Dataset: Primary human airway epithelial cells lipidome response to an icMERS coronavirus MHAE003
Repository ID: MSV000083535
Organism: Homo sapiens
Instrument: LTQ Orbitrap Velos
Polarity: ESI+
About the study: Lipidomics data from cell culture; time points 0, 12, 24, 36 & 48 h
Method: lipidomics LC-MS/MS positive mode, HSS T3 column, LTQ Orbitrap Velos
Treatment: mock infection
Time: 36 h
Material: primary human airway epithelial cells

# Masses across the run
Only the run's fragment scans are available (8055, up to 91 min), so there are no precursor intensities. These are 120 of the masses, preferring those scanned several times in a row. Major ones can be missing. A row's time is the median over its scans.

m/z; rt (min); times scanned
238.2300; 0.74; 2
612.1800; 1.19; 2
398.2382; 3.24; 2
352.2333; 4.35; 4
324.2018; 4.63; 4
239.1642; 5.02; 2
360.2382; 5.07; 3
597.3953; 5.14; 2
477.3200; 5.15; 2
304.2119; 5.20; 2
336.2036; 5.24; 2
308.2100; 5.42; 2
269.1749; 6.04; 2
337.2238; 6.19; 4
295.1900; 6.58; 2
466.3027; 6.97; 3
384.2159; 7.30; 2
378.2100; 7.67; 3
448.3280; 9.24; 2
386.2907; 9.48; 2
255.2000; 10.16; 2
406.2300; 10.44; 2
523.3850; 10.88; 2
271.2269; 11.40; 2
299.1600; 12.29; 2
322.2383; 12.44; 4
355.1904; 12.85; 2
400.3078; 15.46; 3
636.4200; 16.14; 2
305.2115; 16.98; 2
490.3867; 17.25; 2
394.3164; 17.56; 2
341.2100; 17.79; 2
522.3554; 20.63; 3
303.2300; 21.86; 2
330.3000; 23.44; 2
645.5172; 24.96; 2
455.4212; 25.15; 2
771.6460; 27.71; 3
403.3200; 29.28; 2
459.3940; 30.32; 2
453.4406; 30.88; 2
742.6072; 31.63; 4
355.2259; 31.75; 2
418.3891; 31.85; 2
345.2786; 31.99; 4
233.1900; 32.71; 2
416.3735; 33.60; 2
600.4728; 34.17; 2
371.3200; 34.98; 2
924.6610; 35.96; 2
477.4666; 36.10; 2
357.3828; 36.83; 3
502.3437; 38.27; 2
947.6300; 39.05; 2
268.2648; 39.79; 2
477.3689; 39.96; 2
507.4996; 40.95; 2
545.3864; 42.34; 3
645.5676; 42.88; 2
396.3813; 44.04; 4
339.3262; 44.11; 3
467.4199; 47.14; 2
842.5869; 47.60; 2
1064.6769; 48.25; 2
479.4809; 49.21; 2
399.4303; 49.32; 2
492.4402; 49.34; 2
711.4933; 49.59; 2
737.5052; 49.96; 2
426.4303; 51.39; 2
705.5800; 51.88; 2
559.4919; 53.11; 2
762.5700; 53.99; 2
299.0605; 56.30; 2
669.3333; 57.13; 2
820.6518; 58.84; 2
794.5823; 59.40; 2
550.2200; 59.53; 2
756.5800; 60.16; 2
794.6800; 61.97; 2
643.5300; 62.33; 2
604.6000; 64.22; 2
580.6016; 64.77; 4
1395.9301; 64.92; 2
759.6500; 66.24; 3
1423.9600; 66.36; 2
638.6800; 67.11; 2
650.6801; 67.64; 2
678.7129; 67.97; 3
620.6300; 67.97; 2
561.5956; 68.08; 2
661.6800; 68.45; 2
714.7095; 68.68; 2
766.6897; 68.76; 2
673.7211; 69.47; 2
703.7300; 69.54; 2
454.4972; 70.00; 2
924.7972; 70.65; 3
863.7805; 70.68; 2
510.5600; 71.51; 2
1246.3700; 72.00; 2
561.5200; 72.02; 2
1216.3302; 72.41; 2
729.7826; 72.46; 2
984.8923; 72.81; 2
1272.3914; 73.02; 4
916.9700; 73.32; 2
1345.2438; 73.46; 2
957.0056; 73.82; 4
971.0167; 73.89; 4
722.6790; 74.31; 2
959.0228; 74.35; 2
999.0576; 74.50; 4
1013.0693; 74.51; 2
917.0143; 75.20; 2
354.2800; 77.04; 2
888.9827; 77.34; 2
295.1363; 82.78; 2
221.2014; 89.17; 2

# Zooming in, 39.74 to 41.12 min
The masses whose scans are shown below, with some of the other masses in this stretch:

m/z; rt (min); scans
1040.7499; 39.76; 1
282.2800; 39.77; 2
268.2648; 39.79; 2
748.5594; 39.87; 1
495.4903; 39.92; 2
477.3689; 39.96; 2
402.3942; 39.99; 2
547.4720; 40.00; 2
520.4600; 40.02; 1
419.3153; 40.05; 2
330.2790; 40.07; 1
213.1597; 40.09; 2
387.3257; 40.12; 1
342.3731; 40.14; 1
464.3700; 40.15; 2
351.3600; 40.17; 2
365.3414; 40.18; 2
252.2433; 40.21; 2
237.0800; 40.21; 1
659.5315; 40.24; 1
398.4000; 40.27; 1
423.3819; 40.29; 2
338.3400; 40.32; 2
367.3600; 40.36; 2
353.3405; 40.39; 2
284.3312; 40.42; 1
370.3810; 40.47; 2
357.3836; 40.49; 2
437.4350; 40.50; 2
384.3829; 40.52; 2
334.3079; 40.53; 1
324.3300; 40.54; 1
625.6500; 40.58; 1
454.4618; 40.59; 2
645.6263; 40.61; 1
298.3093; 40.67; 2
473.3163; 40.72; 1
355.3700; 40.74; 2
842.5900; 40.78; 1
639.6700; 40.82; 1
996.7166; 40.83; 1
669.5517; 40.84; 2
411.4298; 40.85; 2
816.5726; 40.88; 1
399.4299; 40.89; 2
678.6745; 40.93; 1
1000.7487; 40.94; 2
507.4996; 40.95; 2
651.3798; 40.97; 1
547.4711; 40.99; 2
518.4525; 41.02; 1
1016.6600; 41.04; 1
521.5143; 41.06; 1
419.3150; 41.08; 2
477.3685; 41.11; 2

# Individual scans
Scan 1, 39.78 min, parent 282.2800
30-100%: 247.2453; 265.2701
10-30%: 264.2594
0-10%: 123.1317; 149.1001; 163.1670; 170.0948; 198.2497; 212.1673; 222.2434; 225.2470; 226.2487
Composition C18H36NO+; not identified further. A better scan would help confirm this. Some main peaks are unassigned, so the spectrum may be mixed.

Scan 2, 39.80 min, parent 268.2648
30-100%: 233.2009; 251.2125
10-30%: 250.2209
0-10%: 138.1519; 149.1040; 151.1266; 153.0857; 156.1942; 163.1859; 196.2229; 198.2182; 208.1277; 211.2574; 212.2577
Best ion formula, uncertain: C17H34NO+. A better scan would help confirm this. Some main peaks are unassigned, so the spectrum may be mixed.

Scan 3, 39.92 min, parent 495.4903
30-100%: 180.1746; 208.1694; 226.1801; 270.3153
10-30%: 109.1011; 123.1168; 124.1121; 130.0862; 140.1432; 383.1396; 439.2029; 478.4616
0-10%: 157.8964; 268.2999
Best ion formula, uncertain: C31H63N2O2+.
Fragment ions: 109.1011: C8H13+ | 123.1168: C9H15+ | 124.1121: C8H14N+ | 130.0862: C6H12NO2+ | 140.1432: C9H18N+ | 180.1746: C12H22N+ | 208.1694: C13H22NO+ | 226.1801: C13H24NO2+ | 268.2999: C18H38N+ | 270.3153: C18H40N+ | 478.4616: C31H60NO2+ (loss of NH3)

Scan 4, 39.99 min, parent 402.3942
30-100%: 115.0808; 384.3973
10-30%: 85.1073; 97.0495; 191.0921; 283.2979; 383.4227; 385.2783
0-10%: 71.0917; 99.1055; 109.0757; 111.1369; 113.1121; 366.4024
Best ion formula, uncertain: C24H52NO3+. A better scan would help confirm this. Some main peaks are unassigned, so the spectrum may be mixed.

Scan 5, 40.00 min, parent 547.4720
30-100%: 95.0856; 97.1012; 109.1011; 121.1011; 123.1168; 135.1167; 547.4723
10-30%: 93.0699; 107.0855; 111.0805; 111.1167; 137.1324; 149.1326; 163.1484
Ion C35H63O4+, likely [M+H-H2O]+ of C35H64O5; structure open.
Fragment ions: 93.0699: C7H9+ | 95.0856: C7H11+ | 97.1012: C7H13+ | 107.0855: C8H11+ | 109.1011: C8H13+ | 111.0805: C7H11O+ | 111.1167: C8H15+ | 121.1011: C9H13+ | 123.1168: C9H15+ | 135.1167: C10H15+ | 137.1324: C10H17+ | 149.1326: C11H17+ | 163.1484: C12H19+ | 547.4723: precursor

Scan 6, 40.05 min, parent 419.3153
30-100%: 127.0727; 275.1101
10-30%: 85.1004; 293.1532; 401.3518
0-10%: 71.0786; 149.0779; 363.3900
Best ion formula, uncertain: C26H43O4+. A better scan would help confirm this. Some main peaks are unassigned, so the spectrum may be mixed.

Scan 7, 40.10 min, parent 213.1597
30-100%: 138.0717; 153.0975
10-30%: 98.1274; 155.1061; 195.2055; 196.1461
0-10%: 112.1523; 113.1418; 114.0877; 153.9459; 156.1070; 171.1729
Composition C11H21N2O2+; not identified further. A better scan would help confirm this. Some main peaks are unassigned, so the spectrum may be mixed.

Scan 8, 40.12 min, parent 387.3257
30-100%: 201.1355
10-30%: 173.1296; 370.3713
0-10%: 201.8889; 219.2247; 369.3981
Best ion formula, uncertain: C24H44NaO2+. This ion alone may not settle the call. Some main peaks are unassigned, so the spectrum may be mixed.

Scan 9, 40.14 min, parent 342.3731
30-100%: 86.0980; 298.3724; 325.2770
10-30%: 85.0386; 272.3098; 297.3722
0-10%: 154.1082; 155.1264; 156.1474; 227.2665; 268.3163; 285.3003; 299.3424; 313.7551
Best ion formula, uncertain: C22H48NO+. A better scan would help confirm this. Some main peaks are unassigned, so the spectrum may be mixed.

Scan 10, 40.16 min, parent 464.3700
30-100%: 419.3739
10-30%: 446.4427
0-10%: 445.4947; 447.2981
Best ion formula, uncertain: C28H50NO4+. A better scan would help confirm this.
Fragment ions: 419.3739: C27H49NO2+•

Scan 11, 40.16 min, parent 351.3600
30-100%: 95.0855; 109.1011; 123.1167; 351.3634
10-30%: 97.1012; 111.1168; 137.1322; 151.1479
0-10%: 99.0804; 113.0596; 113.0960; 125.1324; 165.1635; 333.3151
Best ion formula, uncertain: C24H47O+.
Fragment ions: 95.0855: C7H11+ | 97.1012: C7H13+ | 99.0804: C6H11O+ | 109.1011: C8H13+ | 111.1168: C8H15+ | 113.0960: C7H13O+ | 123.1167: C9H15+ | 125.1324: C9H17+ | 137.1322: C10H17+ | 151.1479: C11H19+ | 165.1635: C12H21+ | 351.3634: precursor

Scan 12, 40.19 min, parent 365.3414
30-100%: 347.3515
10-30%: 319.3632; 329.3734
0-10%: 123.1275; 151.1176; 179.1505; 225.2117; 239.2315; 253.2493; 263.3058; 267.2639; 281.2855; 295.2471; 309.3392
Composition C24H45O2+; not identified further. A better scan would help confirm this. Some main peaks are unassigned, so the spectrum may be mixed.

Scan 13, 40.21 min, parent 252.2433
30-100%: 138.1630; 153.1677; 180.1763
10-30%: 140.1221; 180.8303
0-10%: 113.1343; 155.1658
Composition C15H30N3+; not identified further. A better scan would help confirm this. Some main peaks are unassigned, so the spectrum may be mixed.

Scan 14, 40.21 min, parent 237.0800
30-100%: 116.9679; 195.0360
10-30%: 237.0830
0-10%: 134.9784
Reads as inorganic or metal-containing ion.

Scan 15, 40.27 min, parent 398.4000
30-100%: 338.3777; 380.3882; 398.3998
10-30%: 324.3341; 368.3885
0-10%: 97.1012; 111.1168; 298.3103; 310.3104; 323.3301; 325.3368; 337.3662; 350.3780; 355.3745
Ion C25H52NO2+, likely [M+H]+ of C25H51NO2; structure open.
Chance of each structure for C25H51NO2 [M+H]+: N-(3-hydroxypropyl)docosanamide, CCCCCCCCCCCCCCCCCCCCCC(=O)NCCCO 0.35 | N-(2-hydroxypropyl)docosanamide, CCCCCCCCCCCCCCCCCCCCCC(=O)NCC(C)O 0.08 | none of these 0.57
Fragment ions: 97.1012: C7H13+ | 111.1168: C8H15+ | 298.3103: C19H40NO+ | 310.3104: C20H40NO+ (loss of C5H12O) | 323.3301: C22H43O+ (loss of C3H9NO) | 338.3777: C23H48N+ (loss of C2H4O2) | 350.3780: C24H48N+ (loss of CH4O2) | 368.3885: C24H50NO+ (loss of CH2O) | 380.3882: C25H50NO+ (loss of H2O) | 398.3998: precursor

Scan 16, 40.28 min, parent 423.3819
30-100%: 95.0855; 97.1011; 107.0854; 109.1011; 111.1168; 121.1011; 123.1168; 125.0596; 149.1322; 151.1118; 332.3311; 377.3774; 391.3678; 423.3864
The ion is best explained as C27H51O3+.
Fragment ions: 95.0855: C7H11+ | 97.1011: C7H13+ | 107.0854: C8H11+ | 109.1011: C8H13+ | 111.1168: C8H15+ | 121.1011: C9H13+ | 123.1168: C9H15+ | 125.0596: C7H9O2+ | 149.1322: C11H17+ | 151.1118: C10H15O+ | 377.3774: C26H49O+ (loss of CH2O2) | 423.3864: precursor

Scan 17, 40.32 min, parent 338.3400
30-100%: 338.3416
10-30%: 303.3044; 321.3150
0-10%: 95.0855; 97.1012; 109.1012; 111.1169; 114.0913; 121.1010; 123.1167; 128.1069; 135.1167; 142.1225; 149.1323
Tentatively the lipid FA 22:1 amide (C22H43NO, [M+H]+).
Fragment ions: 95.0855: C7H11+ | 97.1012: C7H13+ | 109.1012: C8H13+ | 111.1169: C8H15+ | 114.0913: C6H12NO+ | 121.1010: C9H13+ | 123.1167: C9H15+ | 128.1069: C7H14NO+ | 135.1167: C10H15+ | 142.1225: C8H16NO+ | 149.1323: C11H17+ | 303.3044: C22H39+ (loss of H2O + NH3) | 321.3150: C22H41O+ (loss of NH3) | 338.3416: precursor

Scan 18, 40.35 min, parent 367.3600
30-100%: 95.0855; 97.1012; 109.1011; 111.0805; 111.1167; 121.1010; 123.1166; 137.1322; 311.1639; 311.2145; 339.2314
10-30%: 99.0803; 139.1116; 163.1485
Fragments with one fitting formula: 163.1485 C12H19+, 137.1322 C10H17+, 123.1166 C9H15+, 121.1010 C9H13+, 111.1167 C8H15+, 109.1011 C8H13+, 97.1012 C7H13+, 95.0855 C7H11+.

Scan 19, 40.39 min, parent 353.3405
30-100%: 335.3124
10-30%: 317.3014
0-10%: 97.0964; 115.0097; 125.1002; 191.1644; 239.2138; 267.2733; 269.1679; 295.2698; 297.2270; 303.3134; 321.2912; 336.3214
Composition C23H45O2+; not identified further. A better scan would help confirm this. Some main peaks are unassigned, so the spectrum may be mixed.

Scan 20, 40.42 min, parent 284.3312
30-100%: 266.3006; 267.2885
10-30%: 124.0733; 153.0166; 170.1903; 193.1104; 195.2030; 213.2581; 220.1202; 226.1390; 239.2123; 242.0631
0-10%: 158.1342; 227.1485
Best ion formula, uncertain: C19H42N+.

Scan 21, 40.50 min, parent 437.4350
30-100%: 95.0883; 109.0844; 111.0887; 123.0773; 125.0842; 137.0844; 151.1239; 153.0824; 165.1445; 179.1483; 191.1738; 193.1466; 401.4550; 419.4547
Composition C29H57O2+; not identified further. A better scan would help confirm this. Some main peaks are unassigned, so the spectrum may be mixed.

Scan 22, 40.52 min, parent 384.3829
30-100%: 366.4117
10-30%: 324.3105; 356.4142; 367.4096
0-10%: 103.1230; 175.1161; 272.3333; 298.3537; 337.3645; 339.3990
Composition C24H50NO2+; not identified further. Some main peaks are unassigned, so the spectrum may be mixed.

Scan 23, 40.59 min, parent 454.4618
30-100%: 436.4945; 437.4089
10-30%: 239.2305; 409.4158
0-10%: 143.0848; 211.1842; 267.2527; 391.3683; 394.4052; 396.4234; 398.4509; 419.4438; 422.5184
Best ion formula, uncertain: C29H60NO2+. A better scan would help confirm this. Some main peaks are unassigned, so the spectrum may be mixed.

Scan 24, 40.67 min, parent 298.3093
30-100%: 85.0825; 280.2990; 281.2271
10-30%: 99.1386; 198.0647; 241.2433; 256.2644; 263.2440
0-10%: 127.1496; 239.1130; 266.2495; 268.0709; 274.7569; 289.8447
Ion C19H40NO+, likely [M+H]+ of C19H39NO; structure open.

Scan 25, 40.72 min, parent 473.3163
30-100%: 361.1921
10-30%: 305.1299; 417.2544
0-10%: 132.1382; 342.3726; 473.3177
Best ion formula, uncertain: C29H46O3P+.
Fragment ions: 305.1299: C17H22O3P+ | 361.1921: C21H30O3P+ | 417.2544: C25H38O3P+ (loss of C4H8) | 473.3177: precursor

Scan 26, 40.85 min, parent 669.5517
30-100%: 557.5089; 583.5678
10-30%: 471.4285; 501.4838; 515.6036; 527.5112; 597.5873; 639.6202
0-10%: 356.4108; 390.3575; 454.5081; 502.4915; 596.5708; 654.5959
Reads as inorganic or metal-containing ion. A better scan would help confirm this.

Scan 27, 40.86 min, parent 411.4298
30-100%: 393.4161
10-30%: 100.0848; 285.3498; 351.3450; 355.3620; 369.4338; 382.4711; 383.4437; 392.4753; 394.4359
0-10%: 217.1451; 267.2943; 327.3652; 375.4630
Best ion formula, uncertain: C26H55N2O+.

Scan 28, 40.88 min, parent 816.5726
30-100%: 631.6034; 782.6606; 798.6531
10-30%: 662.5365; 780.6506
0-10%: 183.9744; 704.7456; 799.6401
Best ion formula, uncertain: C44H83NO10P+. A better scan would help confirm this. Some main peaks are unassigned, so the spectrum may be mixed.

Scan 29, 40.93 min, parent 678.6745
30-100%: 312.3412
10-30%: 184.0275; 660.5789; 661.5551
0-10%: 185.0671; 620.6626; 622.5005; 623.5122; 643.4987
Best ion formula, uncertain: C44H88NO3+.

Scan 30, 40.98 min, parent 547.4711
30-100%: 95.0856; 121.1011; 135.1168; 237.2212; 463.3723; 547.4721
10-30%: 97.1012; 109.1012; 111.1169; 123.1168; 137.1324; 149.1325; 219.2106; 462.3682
Ion C35H63O4+, likely [M+H-H2O]+ of C35H64O5; structure open.
Fragment ions: 95.0856: C7H11+ | 97.1012: C7H13+ | 109.1012: C8H13+ | 111.1169: C8H15+ | 121.1011: C9H13+ | 123.1168: C9H15+ | 135.1168: C10H15+ | 137.1324: C10H17+ | 149.1325: C11H17+ | 219.2106: C16H27+ | 237.2212: C16H29O+ | 462.3682: C29H50O4+• | 547.4721: precursor

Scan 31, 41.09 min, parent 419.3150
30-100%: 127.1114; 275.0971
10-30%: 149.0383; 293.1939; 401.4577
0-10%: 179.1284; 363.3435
Composition C26H43O4+; not identified further. A better scan would help confirm this. Some main peaks are unassigned, so the spectrum may be mixed.

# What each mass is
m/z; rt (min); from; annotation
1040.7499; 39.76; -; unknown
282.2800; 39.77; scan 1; probably C18H36NO+ (the spectrum may be mixed)
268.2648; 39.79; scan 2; tentatively C17H34NO+ (the spectrum may be mixed)
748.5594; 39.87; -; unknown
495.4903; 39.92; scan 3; tentatively C31H63N2O2+
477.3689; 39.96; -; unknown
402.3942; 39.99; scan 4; tentatively C24H52NO3+ (the spectrum may be mixed)
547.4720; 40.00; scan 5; probably C35H64O5 [M+H-H2O]+
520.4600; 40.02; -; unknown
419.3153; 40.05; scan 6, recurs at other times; tentatively C26H43O4+ (the spectrum may be mixed) (perhaps background, or a peak's tail)
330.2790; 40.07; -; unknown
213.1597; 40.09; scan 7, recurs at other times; probably C11H21N2O2+ (the spectrum may be mixed) (perhaps background, or a peak's tail)
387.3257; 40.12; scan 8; tentatively C24H44NaO2+ (the spectrum may be mixed)
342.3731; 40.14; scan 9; tentatively C22H48NO+ (the spectrum may be mixed)
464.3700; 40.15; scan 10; tentatively C28H50NO4+
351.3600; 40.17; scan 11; tentatively C24H47O+
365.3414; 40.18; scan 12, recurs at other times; probably C24H45O2+ (the spectrum may be mixed) (perhaps background, or a peak's tail)
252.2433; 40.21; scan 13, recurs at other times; probably C15H30N3+ (the spectrum may be mixed) (perhaps background, or a peak's tail)
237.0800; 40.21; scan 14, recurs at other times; probably an inorganic or metal-containing ion (perhaps background, or a peak's tail)
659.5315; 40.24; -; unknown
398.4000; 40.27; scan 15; probably C25H51NO2 [M+H]+
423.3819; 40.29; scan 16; C27H51O3+
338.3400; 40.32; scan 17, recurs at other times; tentatively FA 22:1 amide, C22H43NO [M+H]+, usually a lab contaminant (perhaps background, or a peak's tail)
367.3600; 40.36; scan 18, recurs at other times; unknown (perhaps background, or a peak's tail)
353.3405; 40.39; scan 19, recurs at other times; probably C23H45O2+ (the spectrum may be mixed) (perhaps background, or a peak's tail)
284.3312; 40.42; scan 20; tentatively C19H42N+
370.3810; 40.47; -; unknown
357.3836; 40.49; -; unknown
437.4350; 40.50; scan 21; probably C29H57O2+ (the spectrum may be mixed)
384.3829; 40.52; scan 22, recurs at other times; probably C24H50NO2+ (the spectrum may be mixed) (perhaps background, or a peak's tail)
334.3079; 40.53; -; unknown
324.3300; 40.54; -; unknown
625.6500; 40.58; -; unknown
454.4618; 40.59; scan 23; tentatively C29H60NO2+ (the spectrum may be mixed)
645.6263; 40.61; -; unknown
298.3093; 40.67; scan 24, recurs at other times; probably C19H39NO [M+H]+ (perhaps background, or a peak's tail)
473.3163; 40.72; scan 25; tentatively C29H46O3P+
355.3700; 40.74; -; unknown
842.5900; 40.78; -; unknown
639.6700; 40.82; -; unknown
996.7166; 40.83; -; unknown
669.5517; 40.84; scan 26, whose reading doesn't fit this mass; unknown
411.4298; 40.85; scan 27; tentatively C26H55N2O+
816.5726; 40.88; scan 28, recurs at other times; tentatively C44H83NO10P+ (the spectrum may be mixed) (perhaps background, or a peak's tail)
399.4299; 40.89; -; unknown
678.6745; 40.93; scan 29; tentatively C44H88NO3+
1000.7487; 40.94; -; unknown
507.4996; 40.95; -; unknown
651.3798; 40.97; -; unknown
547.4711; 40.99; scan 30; probably C35H64O5 [M+H-H2O]+
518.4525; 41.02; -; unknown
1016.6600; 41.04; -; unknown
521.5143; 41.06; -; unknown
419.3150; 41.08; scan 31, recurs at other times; probably C26H43O4+ (the spectrum may be mixed) (perhaps background, or a peak's tail)
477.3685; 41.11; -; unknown